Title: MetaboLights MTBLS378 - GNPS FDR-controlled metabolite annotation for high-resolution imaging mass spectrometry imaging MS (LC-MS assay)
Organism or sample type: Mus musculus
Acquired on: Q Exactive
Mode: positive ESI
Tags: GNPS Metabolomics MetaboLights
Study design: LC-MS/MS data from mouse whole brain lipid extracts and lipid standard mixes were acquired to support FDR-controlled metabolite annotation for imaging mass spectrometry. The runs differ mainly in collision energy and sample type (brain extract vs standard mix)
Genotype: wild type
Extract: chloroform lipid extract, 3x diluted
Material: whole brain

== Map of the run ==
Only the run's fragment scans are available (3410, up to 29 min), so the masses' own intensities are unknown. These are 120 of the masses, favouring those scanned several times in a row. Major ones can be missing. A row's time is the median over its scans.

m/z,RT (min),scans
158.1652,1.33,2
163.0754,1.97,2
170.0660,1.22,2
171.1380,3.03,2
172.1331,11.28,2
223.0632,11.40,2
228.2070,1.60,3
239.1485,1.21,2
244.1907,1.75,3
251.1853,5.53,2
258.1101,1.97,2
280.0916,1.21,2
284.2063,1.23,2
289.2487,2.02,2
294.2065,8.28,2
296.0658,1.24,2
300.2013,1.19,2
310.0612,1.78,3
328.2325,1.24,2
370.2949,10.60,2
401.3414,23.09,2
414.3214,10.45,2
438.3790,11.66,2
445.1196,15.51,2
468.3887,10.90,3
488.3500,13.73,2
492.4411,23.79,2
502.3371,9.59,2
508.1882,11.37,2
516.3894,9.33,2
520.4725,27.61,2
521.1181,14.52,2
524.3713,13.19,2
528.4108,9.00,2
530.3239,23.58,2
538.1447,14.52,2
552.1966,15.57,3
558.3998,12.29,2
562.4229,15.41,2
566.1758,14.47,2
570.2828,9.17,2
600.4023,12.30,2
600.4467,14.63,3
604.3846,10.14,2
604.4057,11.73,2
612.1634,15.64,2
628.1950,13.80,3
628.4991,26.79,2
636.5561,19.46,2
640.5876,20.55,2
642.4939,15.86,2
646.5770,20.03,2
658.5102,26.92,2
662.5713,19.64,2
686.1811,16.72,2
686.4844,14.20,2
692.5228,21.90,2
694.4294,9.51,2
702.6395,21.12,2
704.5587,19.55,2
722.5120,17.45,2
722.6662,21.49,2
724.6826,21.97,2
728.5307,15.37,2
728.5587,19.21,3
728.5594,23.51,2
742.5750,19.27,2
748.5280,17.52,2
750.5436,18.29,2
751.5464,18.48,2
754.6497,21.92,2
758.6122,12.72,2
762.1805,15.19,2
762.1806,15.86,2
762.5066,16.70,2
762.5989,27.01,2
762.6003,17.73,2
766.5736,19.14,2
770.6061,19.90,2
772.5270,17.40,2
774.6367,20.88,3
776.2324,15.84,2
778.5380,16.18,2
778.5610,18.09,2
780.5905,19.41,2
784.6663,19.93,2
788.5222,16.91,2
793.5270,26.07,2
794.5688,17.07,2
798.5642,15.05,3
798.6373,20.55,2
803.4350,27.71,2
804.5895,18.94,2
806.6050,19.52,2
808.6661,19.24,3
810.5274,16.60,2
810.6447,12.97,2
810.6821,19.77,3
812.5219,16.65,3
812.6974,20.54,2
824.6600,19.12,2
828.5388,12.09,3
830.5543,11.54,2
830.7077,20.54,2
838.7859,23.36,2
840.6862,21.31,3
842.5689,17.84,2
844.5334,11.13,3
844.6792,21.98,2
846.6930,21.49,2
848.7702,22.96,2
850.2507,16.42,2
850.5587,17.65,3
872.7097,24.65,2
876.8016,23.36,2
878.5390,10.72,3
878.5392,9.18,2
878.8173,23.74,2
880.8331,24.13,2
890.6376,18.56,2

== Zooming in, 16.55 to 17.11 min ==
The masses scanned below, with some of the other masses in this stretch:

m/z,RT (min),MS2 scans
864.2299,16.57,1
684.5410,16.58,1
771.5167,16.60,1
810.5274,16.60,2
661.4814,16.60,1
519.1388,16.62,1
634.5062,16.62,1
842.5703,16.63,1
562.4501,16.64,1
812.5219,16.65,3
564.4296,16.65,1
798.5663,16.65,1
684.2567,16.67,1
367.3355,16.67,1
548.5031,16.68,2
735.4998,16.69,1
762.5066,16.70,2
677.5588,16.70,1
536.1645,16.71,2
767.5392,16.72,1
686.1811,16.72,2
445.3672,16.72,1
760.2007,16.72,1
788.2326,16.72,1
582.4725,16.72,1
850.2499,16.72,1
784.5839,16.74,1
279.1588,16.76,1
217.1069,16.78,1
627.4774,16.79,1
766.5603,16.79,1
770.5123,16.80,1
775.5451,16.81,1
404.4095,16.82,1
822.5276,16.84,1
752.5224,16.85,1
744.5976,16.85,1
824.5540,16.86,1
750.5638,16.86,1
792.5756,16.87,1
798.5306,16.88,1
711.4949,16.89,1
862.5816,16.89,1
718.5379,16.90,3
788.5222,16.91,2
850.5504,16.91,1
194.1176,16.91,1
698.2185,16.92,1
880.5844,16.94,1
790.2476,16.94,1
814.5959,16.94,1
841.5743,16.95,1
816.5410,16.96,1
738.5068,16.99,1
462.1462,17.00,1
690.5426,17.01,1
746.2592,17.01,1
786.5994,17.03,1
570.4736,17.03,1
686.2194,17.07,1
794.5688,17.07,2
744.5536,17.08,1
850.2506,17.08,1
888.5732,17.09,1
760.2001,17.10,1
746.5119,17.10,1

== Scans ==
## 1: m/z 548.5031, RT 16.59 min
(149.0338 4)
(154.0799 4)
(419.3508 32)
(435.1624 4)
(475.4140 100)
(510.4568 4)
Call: Tentatively Irganox 1076, CCCCCCCCCCCCCCCCCCOC(=O)CCc1cc(C(C)(C)C)c(O)c(C(C)(C)C)c1 or a related isomer (C35H62O3, [M+NH4]+). Likely class: Fatty Acyls. A better scan would help confirm this.
Annotated peaks: 419.3508: C27H47O3+ (C8H19N lost) | 475.4140: C31H55O3+ (C4H11N lost)

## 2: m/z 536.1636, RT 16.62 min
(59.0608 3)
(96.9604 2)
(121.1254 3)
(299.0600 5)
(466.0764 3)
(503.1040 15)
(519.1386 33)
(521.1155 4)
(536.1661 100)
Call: Reads as siloxane background ion. A better scan would help confirm this.

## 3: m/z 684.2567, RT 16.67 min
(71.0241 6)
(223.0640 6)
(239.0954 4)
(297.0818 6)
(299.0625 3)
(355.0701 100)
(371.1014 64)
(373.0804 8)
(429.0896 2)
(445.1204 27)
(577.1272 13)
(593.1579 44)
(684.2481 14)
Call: Reads as siloxane background ion. A better scan would help confirm this.

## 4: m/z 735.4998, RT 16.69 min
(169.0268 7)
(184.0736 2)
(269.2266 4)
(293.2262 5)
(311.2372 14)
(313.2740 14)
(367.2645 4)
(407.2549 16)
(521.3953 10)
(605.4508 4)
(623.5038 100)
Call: [M+H]+ of C42H71O8P; probably CCC=CCC=CCC=CCC=CCC=CCC=CCCC(=O)OC(COC(=O)CCCCCCCCCCCCCCC)COP(=O)(O)OC or a near isomer. Likely class: Glycerophospholipids.
Candidates for C42H71O8P [M+H]+, with the chance of each: CCC=CCC=CCC=CCC=CCC=CCC=CCCC(=O)OC(COC(=O)CCCCCCCCCCCCCCC)COP(=O)(O)OC (25%) | CCC=CCC=CCC=CCC=CCC=CCC=CCCC(=O)OCC(COP(=O)(O)OC)OC(=O)CCCCCCCCCCCCCCC (in silico) (3%) | something else (72%)
Annotated peaks: 169.0268: C4H10O5P+ | 269.2266: C20H29+ | 313.2740: C19H37O3+ | 407.2549: C20H40O6P+ | 623.5038: C41H67O4+ (CH5O4P lost)

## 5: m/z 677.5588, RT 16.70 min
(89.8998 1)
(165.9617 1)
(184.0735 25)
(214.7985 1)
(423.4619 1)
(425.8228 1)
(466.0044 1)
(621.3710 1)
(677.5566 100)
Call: Level 3: SM 32:0;O2 | C37H77N2O6P | [M+H]+.
Annotated peaks: 184.0735: C5H15NO4P+ | 677.5566: C37H78N2O6P+ (precursor)

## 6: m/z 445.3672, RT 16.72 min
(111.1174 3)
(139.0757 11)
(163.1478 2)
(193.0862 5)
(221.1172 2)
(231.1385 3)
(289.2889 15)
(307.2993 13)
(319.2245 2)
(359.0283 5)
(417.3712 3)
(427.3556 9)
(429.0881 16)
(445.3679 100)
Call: Composition C29H49O3+; not identified further. A better scan would help confirm this.
Annotated peaks: 111.1174: C8H15+ | 139.0757: C8H11O2+ | 163.1478: C12H19+ | 193.0862: C11H13O3+ | 221.1172: C13H17O3+ | 231.1385: C15H19O2+ | 289.2889: C21H37+ (C8H12O3 lost) | 307.2993: C21H39O+ (C8H10O2 lost) | 319.2245: C20H31O3+ (C9H18 lost) | 417.3712: C28H49O2+ (CO lost) | 427.3556: C29H47O2+ (H2O lost) | 445.3679: C29H49O3+ (precursor)

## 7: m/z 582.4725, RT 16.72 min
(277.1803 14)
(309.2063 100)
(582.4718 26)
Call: Ion C34H64NO6+, likely [M+NH4]+ of C34H60O6; structure open. A better scan would help confirm this.
Annotated peaks: 277.1803: C17H25O3+ | 309.2063: C18H29O4+ | 582.4718: C34H64NO6+ (precursor)

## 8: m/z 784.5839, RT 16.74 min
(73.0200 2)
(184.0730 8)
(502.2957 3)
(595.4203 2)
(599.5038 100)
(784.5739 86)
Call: Tentatively the lipid PC 36:3 (C44H83NO8P, [M]+).
Annotated peaks: 184.0730: C5H15NO4P+ | 599.5038: C39H67O4+

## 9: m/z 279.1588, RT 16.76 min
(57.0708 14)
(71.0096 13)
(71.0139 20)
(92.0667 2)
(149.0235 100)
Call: Ion C16H23O4+, likely [M+H]+ of C16H22O4; structure open. Likely class: Benzene and substituted derivatives.
Annotated peaks: 57.0708: C4H9+ | 71.0139: C3H3O2+ | 149.0235: C8H5O3+ (C8H18O lost)

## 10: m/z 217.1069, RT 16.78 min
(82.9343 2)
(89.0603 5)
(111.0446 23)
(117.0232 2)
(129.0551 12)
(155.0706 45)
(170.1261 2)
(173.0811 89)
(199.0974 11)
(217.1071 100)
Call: Tentatively Lactone G (AA-DEG), O=C1CCCCC(=O)OCCOCCO1 or a related isomer (C10H16O5, [M+H]+).
Candidates, with the chance of each: Lactone G (AA-DEG), O=C1CCCCC(=O)OCCOCCO1 as [M+H]+ (32%) | bis(2-hydroxyethyl) hexanedioate, O=C(CCCCC(=O)OCCO)OCCO as [M+H-H2O]+ (7%) | 6-[2-(2-hydroxyethoxy)ethoxy]-6-oxohexanoic acid, O=C(O)CCCCC(=O)OCCOCCO as [M+H-H2O]+ (6%) | something else (55%)
Annotated peaks: 89.0603: C4H9O2+ (C6H8O3 lost) | 111.0446: C6H7O2+ (C4H10O3 lost) | 129.0551: C6H9O3+ (C4H8O2 lost) | 155.0706: C8H11O3+ (C2H6O2 lost) | 173.0811: C8H13O4+ (C2H4O lost) | 199.0974: C10H15O4+ (H2O lost) | 217.1071: C10H17O5+ (precursor)

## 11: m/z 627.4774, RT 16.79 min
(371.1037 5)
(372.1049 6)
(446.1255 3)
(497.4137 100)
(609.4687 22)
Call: Tentative composition C36H68O6P+. This ion alone may not settle the call.
Annotated peaks: 497.4137: C30H58O3P+ (C6H10O3 lost) | 609.4687: C36H66O5P+ (H2O lost)

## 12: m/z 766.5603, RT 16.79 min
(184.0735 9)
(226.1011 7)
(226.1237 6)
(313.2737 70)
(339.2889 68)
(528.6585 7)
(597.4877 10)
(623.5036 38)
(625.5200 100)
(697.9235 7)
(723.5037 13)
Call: Ion C40H81NO10P+, likely [M+NH4]+ of C40H77O10P; structure open. Likely class: Glycerophospholipids.
Annotated peaks: 184.0735: C5H15NO4P+ | 226.1237: C15H16NO+ | 313.2737: C19H37O3+ | 339.2889: C21H39O3+ | 623.5036: C34H72O7P+ (C6H9NO3 lost) | 625.5200: C34H74O7P+ (C6H7NO3 lost)

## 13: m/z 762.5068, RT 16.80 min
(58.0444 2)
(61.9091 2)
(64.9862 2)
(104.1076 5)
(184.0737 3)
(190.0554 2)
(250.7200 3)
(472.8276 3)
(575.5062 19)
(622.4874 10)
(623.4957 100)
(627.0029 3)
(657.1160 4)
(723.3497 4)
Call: Composition C43H73NO8P+; not identified further. Likely class: Glycerophospholipids. A better scan would help confirm this.
Annotated peaks: 104.1076: C5H14NO+ | 575.5062: C37H67O4+ (C6H6NO4P lost)

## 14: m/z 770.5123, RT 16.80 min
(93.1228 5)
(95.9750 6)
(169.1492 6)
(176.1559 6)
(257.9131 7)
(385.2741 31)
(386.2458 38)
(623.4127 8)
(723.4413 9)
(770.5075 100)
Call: Tentative composition C45H73NO7P+. This ion alone may not settle the call.

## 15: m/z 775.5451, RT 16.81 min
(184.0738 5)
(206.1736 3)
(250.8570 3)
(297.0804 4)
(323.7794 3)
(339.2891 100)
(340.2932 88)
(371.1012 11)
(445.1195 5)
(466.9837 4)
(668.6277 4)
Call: Ion C42H80O10P+, likely [M+H]+ of C42H79O10P; structure open. Likely class: Glycerophospholipids.
Annotated peaks: 339.2891: C21H39O3+

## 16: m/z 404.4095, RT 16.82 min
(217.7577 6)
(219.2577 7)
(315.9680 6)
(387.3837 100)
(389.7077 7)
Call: Tentative composition C24H54NO3+.
Annotated peaks: 387.3837: C24H51O3+ (NH3 lost)

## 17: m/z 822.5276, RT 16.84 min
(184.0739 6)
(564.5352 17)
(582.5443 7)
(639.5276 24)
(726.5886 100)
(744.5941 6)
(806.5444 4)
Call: Composition C45H77NO10P+; not identified further. A better scan would help confirm this. Some main peaks are unassigned, so the spectrum may be mixed.

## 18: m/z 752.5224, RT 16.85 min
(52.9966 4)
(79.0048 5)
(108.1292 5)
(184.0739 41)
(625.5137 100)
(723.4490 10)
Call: Ion C42H75NO8P+, likely [M+H]+ of C42H74NO8P; structure open.
Annotated peaks: 184.0739: C5H15NO4P+

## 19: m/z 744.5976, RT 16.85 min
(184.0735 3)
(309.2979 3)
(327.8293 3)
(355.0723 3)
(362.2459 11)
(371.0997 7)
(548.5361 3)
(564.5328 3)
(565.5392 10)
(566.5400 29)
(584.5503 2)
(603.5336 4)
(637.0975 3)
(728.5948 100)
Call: Tentative composition C42H82NO9+. Some main peaks are unassigned, so the spectrum may be mixed.

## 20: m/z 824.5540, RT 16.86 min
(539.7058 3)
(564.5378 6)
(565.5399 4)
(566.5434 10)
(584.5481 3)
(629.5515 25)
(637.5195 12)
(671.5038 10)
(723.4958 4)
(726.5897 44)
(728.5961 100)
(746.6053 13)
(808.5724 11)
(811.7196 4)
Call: Tentative composition C42H82NO12S+. Some main peaks are unassigned, so the spectrum may be mixed.

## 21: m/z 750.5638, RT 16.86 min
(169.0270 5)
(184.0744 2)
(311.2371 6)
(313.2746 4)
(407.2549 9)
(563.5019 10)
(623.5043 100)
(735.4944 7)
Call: Tentative composition C40H81NO9P+.
Annotated peaks: 169.0270: C4H10O5P+ | 313.2746: C19H37O3+ | 407.2549: C20H40O6P+ | 563.5019: C36H67O4+ | 623.5043: C34H72O7P+ (C6H9NO2 lost)

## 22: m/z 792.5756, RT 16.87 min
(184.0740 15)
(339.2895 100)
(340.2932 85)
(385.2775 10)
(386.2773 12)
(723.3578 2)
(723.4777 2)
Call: Elutes with scan 15, and together they fit one molecule, C42H79O10P, as [M+H]+ there and [M+NH4]+ here. The ion is then C42H83NO10P+.
Annotated peaks: 184.0740: C5H15NO4P+ | 339.2895: C21H39O3+

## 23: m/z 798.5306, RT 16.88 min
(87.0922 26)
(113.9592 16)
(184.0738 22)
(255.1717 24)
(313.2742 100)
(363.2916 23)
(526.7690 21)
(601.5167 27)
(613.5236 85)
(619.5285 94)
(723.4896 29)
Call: Lipid: PS 37:4 (C43H76NO10P, [M+H]+).
Annotated peaks: 255.1717: C11H28O4P+ | 313.2742: C19H37O3+ | 363.2916: C23H39O3+ | 613.5236: C40H69O4+ (C3H8NO6P lost) | 619.5285: C39H71O5+ (C4H6NO5P lost)

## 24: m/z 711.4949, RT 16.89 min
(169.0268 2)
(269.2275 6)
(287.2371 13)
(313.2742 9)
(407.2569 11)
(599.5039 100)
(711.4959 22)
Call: Ion C40H72O8P+, likely [M+H]+ of C40H71O8P; structure open. Likely class: Glycerophospholipids.
Candidates for C40H71O8P [M+H]+, with the chance of each: CCCCCC=CCC=CCC=CCC=CCCCC(=O)OC(COC(=O)CCCCCCCCCCCCCCC)COP(=O)(O)OC (in silico) (12%) | CCCCCC=CCC=CCC=CCC=CCCCC(=O)OC(COC(=O)CCCCCCCCCCCCCCC)COP(=O)(O)CO (3%) | something else (85%)
Annotated peaks: 269.2275: C20H29+ | 287.2371: C20H31O+ | 313.2742: C19H37O3+ | 407.2569: C20H40O6P+ | 599.5039: C39H67O4+ (CH5O4P lost) | 711.4959: C40H72O8P+ (precursor)

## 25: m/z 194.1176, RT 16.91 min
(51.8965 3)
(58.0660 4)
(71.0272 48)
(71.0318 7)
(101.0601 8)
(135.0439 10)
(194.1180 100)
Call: Neutral losses: C3H9N to 135.0439. Fragments with one fitting formula: 58.0660 C3H8N+.

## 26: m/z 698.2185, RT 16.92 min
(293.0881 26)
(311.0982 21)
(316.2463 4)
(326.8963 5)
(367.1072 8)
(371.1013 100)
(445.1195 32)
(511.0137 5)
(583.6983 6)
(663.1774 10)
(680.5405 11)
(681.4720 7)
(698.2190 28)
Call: Ranked ion formulas (unconfirmed): C24H46NO18P2+, score 0.10.

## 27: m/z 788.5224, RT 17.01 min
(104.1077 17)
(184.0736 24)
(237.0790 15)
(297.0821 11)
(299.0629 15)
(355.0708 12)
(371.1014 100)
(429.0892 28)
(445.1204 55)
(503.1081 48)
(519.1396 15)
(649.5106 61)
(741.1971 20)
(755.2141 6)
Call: Tentative composition C45H75NO8P+. A better scan would help confirm this.

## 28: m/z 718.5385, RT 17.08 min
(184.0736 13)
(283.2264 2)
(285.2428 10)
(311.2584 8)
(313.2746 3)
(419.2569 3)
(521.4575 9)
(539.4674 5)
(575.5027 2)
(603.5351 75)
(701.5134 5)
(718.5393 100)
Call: Tentative composition C39H77NO8P+. This ion alone may not settle the call.
Annotated peaks: 184.0736: C5H15NO4P+ | 285.2428: C17H33O3+ | 311.2584: C19H35O3+ | 521.4575: C33H61O4+ (C6H16NO4P lost) | 539.4674: C33H63O5+ (C6H14NO3P lost) | 701.5134: C39H74O8P+ (NH3 lost) | 718.5393: C39H77NO8P+ (precursor)

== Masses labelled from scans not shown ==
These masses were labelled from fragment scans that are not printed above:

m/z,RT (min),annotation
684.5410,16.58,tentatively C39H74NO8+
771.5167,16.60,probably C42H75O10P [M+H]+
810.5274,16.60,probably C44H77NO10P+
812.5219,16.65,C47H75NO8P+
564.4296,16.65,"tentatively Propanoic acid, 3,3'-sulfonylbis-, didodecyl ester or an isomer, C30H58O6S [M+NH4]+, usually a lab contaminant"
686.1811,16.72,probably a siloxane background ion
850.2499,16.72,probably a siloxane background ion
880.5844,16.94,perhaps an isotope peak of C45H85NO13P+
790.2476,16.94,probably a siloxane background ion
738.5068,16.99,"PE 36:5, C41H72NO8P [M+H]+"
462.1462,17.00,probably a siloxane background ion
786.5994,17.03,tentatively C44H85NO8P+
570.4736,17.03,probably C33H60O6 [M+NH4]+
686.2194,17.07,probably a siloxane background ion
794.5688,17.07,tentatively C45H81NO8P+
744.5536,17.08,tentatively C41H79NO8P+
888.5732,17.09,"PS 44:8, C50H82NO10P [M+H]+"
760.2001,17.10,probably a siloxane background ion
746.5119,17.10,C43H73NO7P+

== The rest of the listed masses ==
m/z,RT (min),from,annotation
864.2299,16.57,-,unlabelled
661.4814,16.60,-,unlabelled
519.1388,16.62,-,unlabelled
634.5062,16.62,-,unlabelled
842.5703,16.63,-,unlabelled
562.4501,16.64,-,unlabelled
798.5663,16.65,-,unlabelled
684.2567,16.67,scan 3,probably a siloxane background ion
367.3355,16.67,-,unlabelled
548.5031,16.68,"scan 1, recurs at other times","tentatively Irganox 1076 or an isomer, C35H62O3 [M+NH4]+, usually a lab contaminant (perhaps background, or a peak's tail)"
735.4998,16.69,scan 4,"likely CCC=CCC=CCC=CCC=CCC=CCC=CCCC(=O)OC(COC(=O)CCCCCCCCCCCCCCC)COP(=O)(O)OC or an isomer, C42H71O8P [M+H]+"
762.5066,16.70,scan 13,probably C43H73NO8P+
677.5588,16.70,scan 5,"SM 32:0;O2, C37H77N2O6P [M+H]+"
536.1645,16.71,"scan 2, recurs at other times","probably a siloxane background ion (perhaps background, or a peak's tail)"
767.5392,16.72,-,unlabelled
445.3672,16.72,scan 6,probably C29H49O3+
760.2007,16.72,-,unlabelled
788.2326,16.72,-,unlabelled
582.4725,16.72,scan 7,probably C34H60O6 [M+NH4]+
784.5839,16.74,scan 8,"tentatively PC 36:3, C44H83NO8P [M]+"
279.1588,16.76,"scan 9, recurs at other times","probably C16H22O4 [M+H]+ (perhaps background, or a peak's tail)"
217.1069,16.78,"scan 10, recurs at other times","tentatively Lactone G (AA-DEG) or an isomer, C10H16O5 [M+H]+, usually a lab contaminant (perhaps background, or a peak's tail)"
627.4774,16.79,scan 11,tentatively C36H68O6P+
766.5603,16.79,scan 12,probably C40H77O10P [M+NH4]+
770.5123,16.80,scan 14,tentatively C45H73NO7P+
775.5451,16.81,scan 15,probably C42H79O10P [M+H]+
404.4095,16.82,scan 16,tentatively C24H54NO3+
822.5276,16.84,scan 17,probably C45H77NO10P+ (the spectrum may be mixed)
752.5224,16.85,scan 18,probably C42H74NO8P [M+H]+
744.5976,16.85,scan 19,tentatively C42H82NO9+ (the spectrum may be mixed)
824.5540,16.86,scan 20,tentatively C42H82NO12S+ (the spectrum may be mixed)
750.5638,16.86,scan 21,tentatively C40H81NO9P+
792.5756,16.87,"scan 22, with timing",probably [M+NH4]+ of the molecule that gives 775.5451 (C42H79O10P)
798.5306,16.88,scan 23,"PS 37:4, C43H76NO10P [M+H]+"
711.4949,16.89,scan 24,probably C40H71O8P [M+H]+
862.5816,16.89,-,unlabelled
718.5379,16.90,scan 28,tentatively C39H77NO8P+
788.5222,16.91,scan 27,tentatively C45H75NO8P+
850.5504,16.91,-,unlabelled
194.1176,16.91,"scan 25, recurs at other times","unlabelled (perhaps background, or a peak's tail)"
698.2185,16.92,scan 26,unlabelled
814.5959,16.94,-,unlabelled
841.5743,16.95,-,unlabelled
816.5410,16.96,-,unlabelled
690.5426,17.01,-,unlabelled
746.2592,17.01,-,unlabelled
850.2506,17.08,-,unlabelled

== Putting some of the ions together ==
- At 16.81 min, 2 masses probably come from one molecule, C42H79O10P: 775.5451 [M+H]+ and 792.5756 [M+NH4]+.